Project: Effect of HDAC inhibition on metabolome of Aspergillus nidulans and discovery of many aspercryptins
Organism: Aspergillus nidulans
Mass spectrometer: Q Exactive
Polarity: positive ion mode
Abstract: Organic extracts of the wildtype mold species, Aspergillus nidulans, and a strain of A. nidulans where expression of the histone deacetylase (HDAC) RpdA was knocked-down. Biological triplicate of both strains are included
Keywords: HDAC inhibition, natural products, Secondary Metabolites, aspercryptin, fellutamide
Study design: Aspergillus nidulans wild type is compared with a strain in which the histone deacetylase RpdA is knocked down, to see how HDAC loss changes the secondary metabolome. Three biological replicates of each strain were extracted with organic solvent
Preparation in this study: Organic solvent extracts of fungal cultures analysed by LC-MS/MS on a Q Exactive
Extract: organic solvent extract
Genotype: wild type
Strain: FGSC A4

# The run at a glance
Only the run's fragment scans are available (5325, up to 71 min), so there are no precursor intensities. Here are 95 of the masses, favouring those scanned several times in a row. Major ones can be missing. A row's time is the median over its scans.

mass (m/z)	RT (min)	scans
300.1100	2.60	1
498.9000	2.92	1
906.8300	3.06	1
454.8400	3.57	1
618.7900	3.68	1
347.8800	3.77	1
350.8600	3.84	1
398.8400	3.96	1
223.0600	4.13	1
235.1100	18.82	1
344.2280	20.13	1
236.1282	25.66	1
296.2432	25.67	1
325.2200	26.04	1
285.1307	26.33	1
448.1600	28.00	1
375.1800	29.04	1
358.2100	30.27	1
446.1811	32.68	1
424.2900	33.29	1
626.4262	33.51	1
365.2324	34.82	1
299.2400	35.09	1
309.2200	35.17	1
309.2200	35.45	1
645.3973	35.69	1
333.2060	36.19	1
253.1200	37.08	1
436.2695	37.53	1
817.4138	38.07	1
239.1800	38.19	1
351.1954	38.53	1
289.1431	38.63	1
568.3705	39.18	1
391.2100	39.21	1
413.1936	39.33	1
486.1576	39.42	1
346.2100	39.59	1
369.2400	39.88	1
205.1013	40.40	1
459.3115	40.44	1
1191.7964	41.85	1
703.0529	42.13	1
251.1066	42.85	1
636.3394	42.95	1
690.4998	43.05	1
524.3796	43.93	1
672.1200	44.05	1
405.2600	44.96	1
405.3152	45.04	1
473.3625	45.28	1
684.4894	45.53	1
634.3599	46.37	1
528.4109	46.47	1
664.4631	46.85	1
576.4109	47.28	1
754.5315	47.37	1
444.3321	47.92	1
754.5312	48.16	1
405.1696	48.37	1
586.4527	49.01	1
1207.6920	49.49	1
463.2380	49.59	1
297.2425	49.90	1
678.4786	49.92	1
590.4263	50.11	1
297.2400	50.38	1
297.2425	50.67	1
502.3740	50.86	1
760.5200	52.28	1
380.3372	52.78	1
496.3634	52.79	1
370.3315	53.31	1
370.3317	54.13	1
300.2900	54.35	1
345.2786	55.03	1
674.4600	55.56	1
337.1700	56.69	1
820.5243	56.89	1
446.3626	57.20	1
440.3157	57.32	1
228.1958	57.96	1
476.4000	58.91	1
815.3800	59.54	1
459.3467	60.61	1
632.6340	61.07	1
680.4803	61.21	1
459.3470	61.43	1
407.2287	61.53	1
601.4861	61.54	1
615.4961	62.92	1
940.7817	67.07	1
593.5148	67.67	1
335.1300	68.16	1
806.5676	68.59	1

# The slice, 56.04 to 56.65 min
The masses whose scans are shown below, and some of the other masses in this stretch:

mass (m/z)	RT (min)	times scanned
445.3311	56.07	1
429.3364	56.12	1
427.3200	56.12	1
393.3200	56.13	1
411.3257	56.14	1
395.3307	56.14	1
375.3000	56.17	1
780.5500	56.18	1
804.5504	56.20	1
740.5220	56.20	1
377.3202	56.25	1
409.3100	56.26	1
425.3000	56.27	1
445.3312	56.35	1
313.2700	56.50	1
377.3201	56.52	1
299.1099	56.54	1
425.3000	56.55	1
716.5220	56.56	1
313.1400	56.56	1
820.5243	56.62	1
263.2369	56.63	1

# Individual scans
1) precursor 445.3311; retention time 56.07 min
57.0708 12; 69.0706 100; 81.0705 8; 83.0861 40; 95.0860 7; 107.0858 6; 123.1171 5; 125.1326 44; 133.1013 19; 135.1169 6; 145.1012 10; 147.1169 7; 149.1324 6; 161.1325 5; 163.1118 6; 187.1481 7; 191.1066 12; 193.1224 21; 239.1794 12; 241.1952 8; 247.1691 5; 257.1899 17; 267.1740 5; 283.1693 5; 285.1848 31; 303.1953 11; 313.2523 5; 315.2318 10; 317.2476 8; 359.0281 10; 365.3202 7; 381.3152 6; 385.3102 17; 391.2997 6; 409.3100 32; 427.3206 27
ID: Ion formula C28H45O4+; adduct and structure open. (p = 1.00).
Peaks: m/z 57.0708 C4H9+ | m/z 69.0706 C5H9+ | m/z 81.0705 C6H9+ | m/z 83.0861 C6H11+ | m/z 95.0860 C7H11+ | m/z 107.0858 C8H11+ | m/z 123.1171 C9H15+ | m/z 125.1326 C9H17+ | m/z 133.1013 C10H13+ | m/z 135.1169 C10H15+ | m/z 145.1012 C11H13+ | m/z 147.1169 C11H15+ | m/z 149.1324 C11H17+ | m/z 161.1325 C12H17+ | m/z 163.1118 C11H15O+ | m/z 187.1481 C14H19+ | m/z 191.1066 C12H15O2+ | m/z 193.1224 C12H17O2+ | m/z 239.1794 C18H23+ | m/z 241.1952 C18H25+ | m/z 247.1691 C16H23O2+ | m/z 257.1899 C18H25O+ | m/z 285.1848 C19H25O2+ | m/z 303.1953 C19H27O3+ | m/z 315.2318 C21H31O2+ | m/z 317.2476 C21H33O2+ | m/z 365.3202 C27H41+ (loss of CH4O4) | m/z 381.3152 C27H41O+ (loss of CH2O2 + H2O) | m/z 385.3102 C26H41O2+ (loss of C2H4O2) | m/z 391.2997 C28H39O+ (loss of 3 H2O) | m/z 409.3100 C28H41O2+ (loss of 2 H2O) | m/z 427.3206 C28H43O3+ (loss of H2O)

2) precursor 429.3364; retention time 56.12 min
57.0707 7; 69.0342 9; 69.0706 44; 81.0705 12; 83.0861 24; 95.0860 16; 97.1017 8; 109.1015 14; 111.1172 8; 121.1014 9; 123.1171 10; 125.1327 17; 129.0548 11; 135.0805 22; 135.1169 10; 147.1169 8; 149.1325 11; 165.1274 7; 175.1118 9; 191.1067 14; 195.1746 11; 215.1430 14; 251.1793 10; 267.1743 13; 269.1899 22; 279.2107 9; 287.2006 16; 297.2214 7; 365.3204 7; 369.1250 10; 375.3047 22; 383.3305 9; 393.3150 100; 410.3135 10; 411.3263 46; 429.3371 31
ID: Ion formula C28H45O3+; adduct and structure open. (p = 1.00).
Peaks: m/z 57.0707 C4H9+ | m/z 69.0342 C4H5O+ | m/z 69.0706 C5H9+ | m/z 81.0705 C6H9+ | m/z 83.0861 C6H11+ | m/z 95.0860 C7H11+ | m/z 97.1017 C7H13+ | m/z 109.1015 C8H13+ | m/z 111.1172 C8H15+ | m/z 121.1014 C9H13+ | m/z 123.1171 C9H15+ | m/z 125.1327 C9H17+ | m/z 129.0548 C6H9O3+ | m/z 135.0805 C9H11O+ | m/z 135.1169 C10H15+ | m/z 147.1169 C11H15+ | m/z 149.1325 C11H17+ | m/z 165.1274 C11H17O+ | m/z 175.1118 C12H15O+ | m/z 191.1067 C12H15O2+ | m/z 195.1746 C13H23O+ | m/z 215.1430 C15H19O+ | m/z 269.1899 C19H25O+ | m/z 287.2006 C19H27O2+ | m/z 297.2214 C21H29O+ | m/z 365.3204 C27H41+ (loss of CH2O2 + H2O) | m/z 375.3047 C28H39+ (loss of 3 H2O) | m/z 383.3305 C27H43O+ (loss of CH2O2) | m/z 393.3150 C28H41O+ (loss of 2 H2O) | m/z 411.3263 C28H43O2+ (loss of H2O) | m/z 429.3371 C28H45O3+ (precursor)

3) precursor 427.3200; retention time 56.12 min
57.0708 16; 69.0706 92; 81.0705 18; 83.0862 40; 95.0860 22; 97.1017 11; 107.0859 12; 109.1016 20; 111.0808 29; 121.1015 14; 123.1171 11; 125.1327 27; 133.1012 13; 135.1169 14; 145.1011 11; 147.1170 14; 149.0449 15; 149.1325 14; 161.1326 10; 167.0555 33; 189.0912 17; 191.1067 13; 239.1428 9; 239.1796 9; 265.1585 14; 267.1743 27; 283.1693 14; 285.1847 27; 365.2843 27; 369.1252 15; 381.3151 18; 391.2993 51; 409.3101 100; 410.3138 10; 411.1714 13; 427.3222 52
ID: Ion formula C28H43O3+; adduct and structure open. (p = 1.00). Class: Steroids and steroid derivatives.
Peaks: m/z 57.0708 C4H9+ | m/z 69.0706 C5H9+ | m/z 81.0705 C6H9+ | m/z 83.0862 C6H11+ | m/z 95.0860 C7H11+ | m/z 97.1017 C7H13+ | m/z 107.0859 C8H11+ | m/z 109.1016 C8H13+ | m/z 111.0808 C7H11O+ | m/z 121.1015 C9H13+ | m/z 123.1171 C9H15+ | m/z 125.1327 C9H17+ | m/z 133.1012 C10H13+ | m/z 135.1169 C10H15+ | m/z 145.1011 C11H13+ | m/z 147.1170 C11H15+ | m/z 149.1325 C11H17+ | m/z 161.1326 C12H17+ | m/z 189.0912 C12H13O2+ | m/z 191.1067 C12H15O2+ | m/z 239.1428 C17H19O+ | m/z 239.1796 C18H23+ | m/z 267.1743 C19H23O+ | m/z 283.1693 C19H23O2+ | m/z 285.1847 C19H25O2+ | m/z 365.2843 C26H37O+ (loss of C2H6O2) | m/z 381.3151 C27H41O+ (loss of CH2O2) | m/z 391.2993 C28H39O+ (loss of 2 H2O) | m/z 409.3101 C28H41O2+ (loss of H2O) | m/z 427.3222 C28H43O3+ (precursor)

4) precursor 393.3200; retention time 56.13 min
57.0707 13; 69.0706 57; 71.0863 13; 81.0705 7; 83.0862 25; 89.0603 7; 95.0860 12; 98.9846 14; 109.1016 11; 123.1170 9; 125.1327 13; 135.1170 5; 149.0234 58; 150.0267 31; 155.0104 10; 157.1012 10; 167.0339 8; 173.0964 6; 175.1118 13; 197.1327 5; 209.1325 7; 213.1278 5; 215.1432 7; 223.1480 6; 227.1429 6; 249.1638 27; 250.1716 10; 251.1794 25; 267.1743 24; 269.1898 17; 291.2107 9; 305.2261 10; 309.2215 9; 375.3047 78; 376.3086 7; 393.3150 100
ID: Fragments with one fitting formula: 157.1012 C12H13+, 135.1170 C10H15+, 125.1327 C9H17+, 123.1170 C9H15+, 109.1016 C8H13+, 95.0860 C7H11+, 89.0603 C4H9O2+, 83.0862 C6H11+, 81.0705 C6H9+, 71.0863 C5H11+, 69.0706 C5H9+.

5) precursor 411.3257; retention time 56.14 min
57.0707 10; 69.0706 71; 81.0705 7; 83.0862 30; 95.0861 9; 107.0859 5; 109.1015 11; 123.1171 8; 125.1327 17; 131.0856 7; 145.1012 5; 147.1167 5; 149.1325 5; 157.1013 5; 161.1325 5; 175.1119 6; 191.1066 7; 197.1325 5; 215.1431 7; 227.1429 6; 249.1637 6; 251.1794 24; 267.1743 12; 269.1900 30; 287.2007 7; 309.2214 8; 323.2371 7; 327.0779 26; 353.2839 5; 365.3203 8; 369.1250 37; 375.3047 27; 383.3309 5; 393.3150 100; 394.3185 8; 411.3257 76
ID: Ion formula C28H43O2+; adduct and structure open. (p = 0.99). Class: Steroids and steroid derivatives.
Peaks: m/z 57.0707 C4H9+ | m/z 69.0706 C5H9+ | m/z 81.0705 C6H9+ | m/z 83.0862 C6H11+ | m/z 95.0861 C7H11+ | m/z 107.0859 C8H11+ | m/z 109.1015 C8H13+ | m/z 123.1171 C9H15+ | m/z 125.1327 C9H17+ | m/z 131.0856 C10H11+ | m/z 145.1012 C11H13+ | m/z 147.1167 C11H15+ | m/z 149.1325 C11H17+ | m/z 157.1013 C12H13+ | m/z 161.1325 C12H17+ | m/z 175.1119 C12H15O+ | m/z 191.1066 C12H15O2+ | m/z 197.1325 C15H17+ | m/z 215.1431 C15H19O+ | m/z 227.1429 C16H19O+ | m/z 251.1794 C19H23+ | m/z 267.1743 C19H23O+ | m/z 269.1900 C19H25O+ | m/z 287.2007 C19H27O2+ | m/z 309.2214 C22H29O+ | m/z 323.2371 C23H31O+ (loss of C5H12O) | m/z 353.2839 C25H37O+ (loss of C3H6O) | m/z 365.3203 C27H41+ (loss of CH2O2) | m/z 375.3047 C28H39+ (loss of 2 H2O) | m/z 383.3309 C27H43O+ (loss of CO) | m/z 393.3150 C28H41O+ (loss of H2O) | m/z 411.3257 C28H43O2+ (precursor)

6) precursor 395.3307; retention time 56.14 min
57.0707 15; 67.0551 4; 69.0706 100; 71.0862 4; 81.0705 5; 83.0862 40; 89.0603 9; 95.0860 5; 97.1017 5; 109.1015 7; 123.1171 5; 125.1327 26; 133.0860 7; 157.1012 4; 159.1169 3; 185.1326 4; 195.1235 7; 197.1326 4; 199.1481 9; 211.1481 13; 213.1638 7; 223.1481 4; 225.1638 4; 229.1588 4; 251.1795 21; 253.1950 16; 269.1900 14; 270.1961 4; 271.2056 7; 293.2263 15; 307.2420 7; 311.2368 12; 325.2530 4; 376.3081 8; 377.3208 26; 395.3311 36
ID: Ion formula C28H43O+; adduct and structure open. (p = 1.00). Class: Steroids and steroid derivatives.
Peaks: m/z 57.0707 C4H9+ | m/z 67.0551 C5H7+ | m/z 69.0706 C5H9+ | m/z 71.0862 C5H11+ | m/z 81.0705 C6H9+ | m/z 83.0862 C6H11+ | m/z 95.0860 C7H11+ | m/z 97.1017 C7H13+ | m/z 109.1015 C8H13+ | m/z 123.1171 C9H15+ | m/z 125.1327 C9H17+ | m/z 185.1326 C14H17+ | m/z 197.1326 C15H17+ | m/z 199.1481 C15H19+ | m/z 211.1481 C16H19+ | m/z 213.1638 C16H21+ | m/z 229.1588 C16H21O+ | m/z 251.1795 C19H23+ | m/z 253.1950 C19H25+ | m/z 269.1900 C19H25O+ | m/z 271.2056 C19H27O+ | m/z 293.2263 C22H29+ | m/z 307.2420 C23H31+ (loss of C5H12O) | m/z 311.2368 C22H31O+ (loss of C6H12) | m/z 377.3208 C28H41+ (loss of H2O) | m/z 395.3311 C28H43O+ (precursor)

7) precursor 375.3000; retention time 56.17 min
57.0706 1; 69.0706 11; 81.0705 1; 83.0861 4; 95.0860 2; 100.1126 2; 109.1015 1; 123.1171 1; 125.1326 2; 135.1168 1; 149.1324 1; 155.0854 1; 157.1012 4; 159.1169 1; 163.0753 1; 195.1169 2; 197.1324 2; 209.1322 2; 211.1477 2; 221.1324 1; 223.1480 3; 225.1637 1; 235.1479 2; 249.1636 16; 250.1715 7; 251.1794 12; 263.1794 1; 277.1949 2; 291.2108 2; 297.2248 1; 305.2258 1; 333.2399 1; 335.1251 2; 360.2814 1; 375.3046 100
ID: Fragments with one fitting formula: 159.1169 C12H15+, 157.1012 C12H13+, 155.0854 C12H11+, 149.1324 C11H17+, 135.1168 C10H15+, 125.1326 C9H17+, 123.1171 C9H15+, 109.1015 C8H13+, 100.1126 C6H14N+, 95.0860 C7H11+, 83.0861 C6H11+, 81.0705 C6H9+, 69.0706 C5H9+, 57.0706 C4H9+. Formula candidates: C23H39N2O2+, score 0.13.

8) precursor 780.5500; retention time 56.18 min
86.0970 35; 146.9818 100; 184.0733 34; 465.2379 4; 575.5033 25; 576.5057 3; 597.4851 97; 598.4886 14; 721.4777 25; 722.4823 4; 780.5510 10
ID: Ion C42H80NNaO8P+, likely [M+Na]+ of C42H80NO8P; structure open. (p = 0.98). Class: Glycerophospholipids.
Peaks: m/z 86.0970 C5H12N+ | m/z 146.9818 C2H5NaO4P+ | m/z 465.2379 C23H39NaO6P+ | m/z 721.4777 C39H71NaO8P+ (loss of C3H9N) | m/z 780.5510 C42H80NNaO8P+ (precursor)

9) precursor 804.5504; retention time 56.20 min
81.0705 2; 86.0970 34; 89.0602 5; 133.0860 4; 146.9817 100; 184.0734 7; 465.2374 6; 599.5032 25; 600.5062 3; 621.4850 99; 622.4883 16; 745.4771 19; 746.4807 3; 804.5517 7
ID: Ion C44H80NNaO8P+, likely [M+Na]+ of C44H80NO8P; structure open. (p = 0.91). Class: Glycerophospholipids.
Peaks: m/z 86.0970 C5H12N+ | m/z 146.9817 C2H5NaO4P+ | m/z 745.4771 C41H71NaO8P+ (loss of C3H9N) | m/z 804.5517 C44H80NNaO8P+ (precursor)

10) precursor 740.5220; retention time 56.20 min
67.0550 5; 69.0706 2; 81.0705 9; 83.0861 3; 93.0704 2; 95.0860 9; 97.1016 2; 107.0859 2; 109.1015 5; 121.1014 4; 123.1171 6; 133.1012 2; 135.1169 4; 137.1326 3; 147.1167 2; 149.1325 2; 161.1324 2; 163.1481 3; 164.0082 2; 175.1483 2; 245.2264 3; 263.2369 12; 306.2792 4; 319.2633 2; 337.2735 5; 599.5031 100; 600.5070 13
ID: Fragments are those of a phosphatidylethanolamine. Mass fits PE 36:4, C41H74NO8P, as [M+H]+. Sum composition; the individual chains are not resolved.
Peaks: m/z 67.0550 C5H7+ | m/z 81.0705 C6H9+ | m/z 95.0860 C7H11+ | m/z 109.1015 C8H13+ | m/z 123.1171 C9H15+ | m/z 263.2369 C18H31O+ | m/z 337.2735 C21H37O3+ | m/z 599.5031 C39H67O4+

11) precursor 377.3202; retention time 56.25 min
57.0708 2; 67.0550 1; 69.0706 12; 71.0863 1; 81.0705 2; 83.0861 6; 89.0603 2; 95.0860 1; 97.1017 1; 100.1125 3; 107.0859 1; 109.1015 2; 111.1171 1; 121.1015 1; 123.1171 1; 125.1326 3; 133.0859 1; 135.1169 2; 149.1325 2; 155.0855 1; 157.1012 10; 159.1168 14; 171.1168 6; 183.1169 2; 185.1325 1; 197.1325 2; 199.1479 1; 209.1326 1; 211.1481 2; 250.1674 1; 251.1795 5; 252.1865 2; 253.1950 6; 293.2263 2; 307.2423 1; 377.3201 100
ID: Ion formula C28H41+; adduct and structure open. (p = 0.99).
Peaks: m/z 57.0708 C4H9+ | m/z 67.0550 C5H7+ | m/z 69.0706 C5H9+ | m/z 71.0863 C5H11+ | m/z 81.0705 C6H9+ | m/z 83.0861 C6H11+ | m/z 95.0860 C7H11+ | m/z 97.1017 C7H13+ | m/z 107.0859 C8H11+ | m/z 109.1015 C8H13+ | m/z 111.1171 C8H15+ | m/z 121.1015 C9H13+ | m/z 123.1171 C9H15+ | m/z 125.1326 C9H17+ | m/z 135.1169 C10H15+ | m/z 149.1325 C11H17+ | m/z 155.0855 C12H11+ | m/z 157.1012 C12H13+ | m/z 159.1168 C12H15+ | m/z 171.1168 C13H15+ | m/z 183.1169 C14H15+ | m/z 185.1325 C14H17+ | m/z 197.1325 C15H17+ | m/z 199.1479 C15H19+ | m/z 209.1326 C16H17+ | m/z 211.1481 C16H19+ | m/z 251.1795 C19H23+ | m/z 253.1950 C19H25+ | m/z 293.2263 C22H29+ (loss of C6H12) | m/z 307.2423 C23H31+ (loss of C5H10) | m/z 377.3201 C28H41+ (precursor)
Structure candidates for C28H44O2 [M+H-2H2O]+, most likely first: CC1=C(C=CC2=CCCC3(C)C2CCC3C(C)C=CC(C)C(C)C)CC(O)CC1O: 0.06 | CC(C)C(C)C=CC(C)C1CCC2C3=C(CCC21C)C1(C)CCC(O)CC1(O)C=C3 (in silico): 0.05 | none of these: 0.89

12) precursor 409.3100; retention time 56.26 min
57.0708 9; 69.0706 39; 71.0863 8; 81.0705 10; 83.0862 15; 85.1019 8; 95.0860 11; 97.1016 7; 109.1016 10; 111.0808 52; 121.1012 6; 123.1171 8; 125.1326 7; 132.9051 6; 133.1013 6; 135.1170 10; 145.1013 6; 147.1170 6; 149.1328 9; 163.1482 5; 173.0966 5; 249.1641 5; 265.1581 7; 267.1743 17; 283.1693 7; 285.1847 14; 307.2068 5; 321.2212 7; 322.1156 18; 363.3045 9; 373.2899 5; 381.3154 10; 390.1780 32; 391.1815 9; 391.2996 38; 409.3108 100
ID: Ion formula C28H41O2+; adduct and structure open. (p = 1.00).
Peaks: m/z 57.0708 C4H9+ | m/z 69.0706 C5H9+ | m/z 71.0863 C5H11+ | m/z 81.0705 C6H9+ | m/z 83.0862 C6H11+ | m/z 85.1019 C6H13+ | m/z 95.0860 C7H11+ | m/z 97.1016 C7H13+ | m/z 109.1016 C8H13+ | m/z 111.0808 C7H11O+ | m/z 121.1012 C9H13+ | m/z 123.1171 C9H15+ | m/z 125.1326 C9H17+ | m/z 133.1013 C10H13+ | m/z 135.1170 C10H15+ | m/z 145.1013 C11H13+ | m/z 147.1170 C11H15+ | m/z 149.1328 C11H17+ | m/z 163.1482 C12H19+ | m/z 173.0966 C12H13O+ | m/z 249.1641 C19H21+ | m/z 267.1743 C19H23O+ | m/z 283.1693 C19H23O2+ | m/z 285.1847 C19H25O2+ | m/z 307.2068 C22H27O+ | m/z 321.2212 C23H29O+ (loss of C5H12O) | m/z 363.3045 C27H39+ (loss of CH2O2) | m/z 373.2899 C28H37+ (loss of 2 H2O) | m/z 381.3154 C27H41O+ (loss of CO) | m/z 391.2996 C28H39O+ (loss of H2O) | m/z 409.3108 C28H41O2+ (precursor)

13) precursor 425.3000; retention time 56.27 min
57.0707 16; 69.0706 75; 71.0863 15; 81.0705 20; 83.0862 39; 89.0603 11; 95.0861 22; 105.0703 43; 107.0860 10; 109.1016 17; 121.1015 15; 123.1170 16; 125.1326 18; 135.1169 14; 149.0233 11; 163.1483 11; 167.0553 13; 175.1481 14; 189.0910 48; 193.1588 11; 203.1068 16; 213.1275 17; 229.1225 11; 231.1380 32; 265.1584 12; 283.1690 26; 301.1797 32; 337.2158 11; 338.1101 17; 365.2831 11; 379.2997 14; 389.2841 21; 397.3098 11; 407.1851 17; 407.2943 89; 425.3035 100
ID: Fragments with one fitting formula: 163.1483 C12H19+, 135.1169 C10H15+, 125.1326 C9H17+, 123.1170 C9H15+, 121.1015 C9H13+, 109.1016 C8H13+, 107.0860 C8H11+, 105.0703 C8H9+, 95.0861 C7H11+, 89.0603 C4H9O2+, 83.0862 C6H11+, 81.0705 C6H9+, 71.0863 C5H11+, 69.0706 C5H9+.

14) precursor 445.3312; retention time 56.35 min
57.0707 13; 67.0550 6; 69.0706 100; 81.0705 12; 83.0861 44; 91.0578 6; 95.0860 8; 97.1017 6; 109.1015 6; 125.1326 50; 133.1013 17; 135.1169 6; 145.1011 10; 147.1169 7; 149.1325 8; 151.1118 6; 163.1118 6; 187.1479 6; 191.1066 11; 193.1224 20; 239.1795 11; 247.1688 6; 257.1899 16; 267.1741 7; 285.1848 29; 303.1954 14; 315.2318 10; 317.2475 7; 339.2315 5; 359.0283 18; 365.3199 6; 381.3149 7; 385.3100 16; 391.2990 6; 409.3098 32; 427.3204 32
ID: Ion formula C28H45O4+; adduct and structure open. (p = 1.00).
Peaks: m/z 57.0707 C4H9+ | m/z 67.0550 C5H7+ | m/z 69.0706 C5H9+ | m/z 81.0705 C6H9+ | m/z 83.0861 C6H11+ | m/z 95.0860 C7H11+ | m/z 97.1017 C7H13+ | m/z 109.1015 C8H13+ | m/z 125.1326 C9H17+ | m/z 133.1013 C10H13+ | m/z 135.1169 C10H15+ | m/z 145.1011 C11H13+ | m/z 147.1169 C11H15+ | m/z 149.1325 C11H17+ | m/z 151.1118 C10H15O+ | m/z 163.1118 C11H15O+ | m/z 187.1479 C14H19+ | m/z 191.1066 C12H15O2+ | m/z 193.1224 C12H17O2+ | m/z 239.1795 C18H23+ | m/z 257.1899 C18H25O+ | m/z 285.1848 C19H25O2+ | m/z 303.1954 C19H27O3+ | m/z 315.2318 C21H31O2+ | m/z 317.2475 C21H33O2+ | m/z 381.3149 C27H41O+ (loss of CH2O2 + H2O) | m/z 385.3100 C26H41O2+ (loss of C2H4O2) | m/z 409.3098 C28H41O2+ (loss of 2 H2O) | m/z 427.3204 C28H43O3+ (loss of H2O)

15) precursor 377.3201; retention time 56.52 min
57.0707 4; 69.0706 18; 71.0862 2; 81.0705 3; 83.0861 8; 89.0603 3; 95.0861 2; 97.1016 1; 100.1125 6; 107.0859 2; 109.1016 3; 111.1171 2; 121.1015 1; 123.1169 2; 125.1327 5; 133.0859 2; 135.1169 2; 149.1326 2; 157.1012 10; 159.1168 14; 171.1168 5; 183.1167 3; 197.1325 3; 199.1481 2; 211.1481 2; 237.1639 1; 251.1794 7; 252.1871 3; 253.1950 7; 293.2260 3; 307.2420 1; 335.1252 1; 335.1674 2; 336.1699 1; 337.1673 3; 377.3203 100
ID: Ion formula C28H41+; adduct and structure open. (p = 0.99).
Peaks: m/z 57.0707 C4H9+ | m/z 69.0706 C5H9+ | m/z 71.0862 C5H11+ | m/z 81.0705 C6H9+ | m/z 83.0861 C6H11+ | m/z 95.0861 C7H11+ | m/z 97.1016 C7H13+ | m/z 107.0859 C8H11+ | m/z 109.1016 C8H13+ | m/z 111.1171 C8H15+ | m/z 121.1015 C9H13+ | m/z 123.1169 C9H15+ | m/z 125.1327 C9H17+ | m/z 135.1169 C10H15+ | m/z 149.1326 C11H17+ | m/z 157.1012 C12H13+ | m/z 159.1168 C12H15+ | m/z 171.1168 C13H15+ | m/z 183.1167 C14H15+ | m/z 197.1325 C15H17+ | m/z 199.1481 C15H19+ | m/z 211.1481 C16H19+ | m/z 237.1639 C18H21+ | m/z 251.1794 C19H23+ | m/z 252.1871 C19H24+• | m/z 253.1950 C19H25+ | m/z 307.2420 C23H31+ (loss of C5H10) | m/z 377.3203 C28H41+ (precursor)
Structure candidates for C28H44O2 [M+H-2H2O]+, most likely first: CC1=C(C=CC2=CCCC3(C)C2CCC3C(C)C=CC(C)C(C)C)CC(O)CC1O: 0.06 | CC(C)C(C)C=CC(C)C1CCC2C3=C(CCC21C)C1(C)CCC(O)CC1(O)C=C3 (in silico): 0.05 | none of these: 0.89

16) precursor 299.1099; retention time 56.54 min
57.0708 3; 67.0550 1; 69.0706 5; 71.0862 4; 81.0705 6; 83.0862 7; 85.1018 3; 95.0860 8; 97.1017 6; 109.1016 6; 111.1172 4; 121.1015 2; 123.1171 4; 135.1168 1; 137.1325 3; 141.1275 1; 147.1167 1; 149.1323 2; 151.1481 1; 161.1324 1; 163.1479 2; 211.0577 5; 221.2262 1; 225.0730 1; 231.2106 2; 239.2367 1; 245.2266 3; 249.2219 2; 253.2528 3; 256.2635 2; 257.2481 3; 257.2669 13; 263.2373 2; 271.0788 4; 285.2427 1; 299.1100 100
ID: Best ion formula, uncertain: C12H20NaO7+. The call may need more than this one scan. (p = 0.62).
Peaks: m/z 57.0708 C4H9+ | m/z 67.0550 C5H7+ | m/z 69.0706 C5H9+ | m/z 71.0862 C5H11+ | m/z 81.0705 C6H9+ | m/z 83.0862 C6H11+ | m/z 85.1018 C6H13+ | m/z 95.0860 C7H11+ | m/z 97.1017 C7H13+ | m/z 109.1016 C8H13+ | m/z 111.1172 C8H15+ | m/z 121.1015 C9H13+ | m/z 123.1171 C9H15+ | m/z 135.1168 C10H15+ | m/z 137.1325 C10H17+ | m/z 141.1275 C9H17O+ | m/z 147.1167 C11H15+ | m/z 211.0577 C8H12NaO5+ (loss of C4H8O2) | m/z 225.0730 C9H14NaO5+ (loss of C3H6O2) | m/z 271.0788 C10H16NaO7+ (loss of C2H4) | m/z 299.1100 C12H20NaO7+ (precursor)
Structure candidates for C12H20O7 [M+Na]+, most likely first: Triethyl citrate, CCOC(=O)CC(O)(CC(=O)OCC)C(=O)OCC: 0.20 | none of these: 0.80

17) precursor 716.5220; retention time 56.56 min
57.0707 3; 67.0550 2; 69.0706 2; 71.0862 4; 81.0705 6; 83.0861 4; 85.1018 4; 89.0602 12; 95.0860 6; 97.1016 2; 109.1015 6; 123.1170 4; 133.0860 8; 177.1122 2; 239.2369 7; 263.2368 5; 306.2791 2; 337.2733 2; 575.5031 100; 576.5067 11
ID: [M+H]+ of PE 34:2, C39H74NO8P (rule-based lipid annotation). Sum composition; the individual chains are not resolved.
Peaks: m/z 71.0862 C5H11+ | m/z 81.0705 C6H9+ | m/z 83.0861 C6H11+ | m/z 95.0860 C7H11+ | m/z 109.1015 C8H13+ | m/z 123.1170 C9H15+ | m/z 239.2369 C16H31O+ | m/z 263.2368 C18H31O+ | m/z 575.5031 C37H67O4+

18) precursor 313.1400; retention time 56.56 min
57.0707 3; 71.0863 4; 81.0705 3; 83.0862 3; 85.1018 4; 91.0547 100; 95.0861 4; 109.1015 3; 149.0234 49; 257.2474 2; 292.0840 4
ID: Fragments with one fitting formula: 91.0547 C7H7+. Often a marker: 91.0547 (benzyl or tropylium); isomers are possible. Formula candidates: C14H21N2O6+, score 0.34.

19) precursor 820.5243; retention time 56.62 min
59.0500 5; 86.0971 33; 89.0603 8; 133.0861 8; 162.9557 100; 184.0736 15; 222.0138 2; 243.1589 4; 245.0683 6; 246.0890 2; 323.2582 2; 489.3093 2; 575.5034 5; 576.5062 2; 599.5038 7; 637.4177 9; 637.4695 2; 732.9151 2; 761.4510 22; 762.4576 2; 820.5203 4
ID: Neutral losses: C3H9N to 761.4510. Fragments with one fitting formula: 133.0861 C6H13O3+, 89.0603 C4H9O2+, 86.0971 C5H12N+.

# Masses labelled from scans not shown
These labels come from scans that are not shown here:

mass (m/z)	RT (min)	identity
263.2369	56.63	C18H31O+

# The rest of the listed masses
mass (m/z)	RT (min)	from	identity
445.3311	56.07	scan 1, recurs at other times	C28H45O4+ (perhaps background, or a peak's tail)
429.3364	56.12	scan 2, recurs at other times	C28H45O3+ (perhaps background, or a peak's tail)
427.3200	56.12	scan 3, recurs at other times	C28H43O3+ (perhaps background, or a peak's tail)
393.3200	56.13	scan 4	unknown
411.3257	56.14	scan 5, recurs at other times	C28H43O2+ (perhaps background, or a peak's tail)
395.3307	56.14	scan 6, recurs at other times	C28H43O+ (perhaps background, or a peak's tail)
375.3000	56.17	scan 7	unknown
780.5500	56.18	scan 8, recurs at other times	probably C42H80NO8P [M+Na]+ (perhaps background, or a peak's tail)
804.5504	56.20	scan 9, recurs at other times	probably C44H80NO8P [M+Na]+ (perhaps background, or a peak's tail)
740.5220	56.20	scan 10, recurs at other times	PE 36:4, C41H74NO8P [M+H]+ (perhaps background, or a peak's tail)
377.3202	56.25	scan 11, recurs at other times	C28H41+ (perhaps background, or a peak's tail)
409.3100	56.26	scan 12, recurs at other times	C28H41O2+ (perhaps background, or a peak's tail)
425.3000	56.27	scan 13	unknown
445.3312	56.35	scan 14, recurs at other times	C28H45O4+ (perhaps background, or a peak's tail)
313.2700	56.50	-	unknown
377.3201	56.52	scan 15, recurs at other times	C28H41+ (perhaps background, or a peak's tail)
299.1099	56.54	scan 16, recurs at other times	tentatively C12H20NaO7+ (perhaps background, or a peak's tail)
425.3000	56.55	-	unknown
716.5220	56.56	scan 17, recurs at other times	PE 34:2, C39H74NO8P [M+H]+ (perhaps background, or a peak's tail)
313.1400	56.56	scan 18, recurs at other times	unknown (perhaps background, or a peak's tail)
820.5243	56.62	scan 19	unknown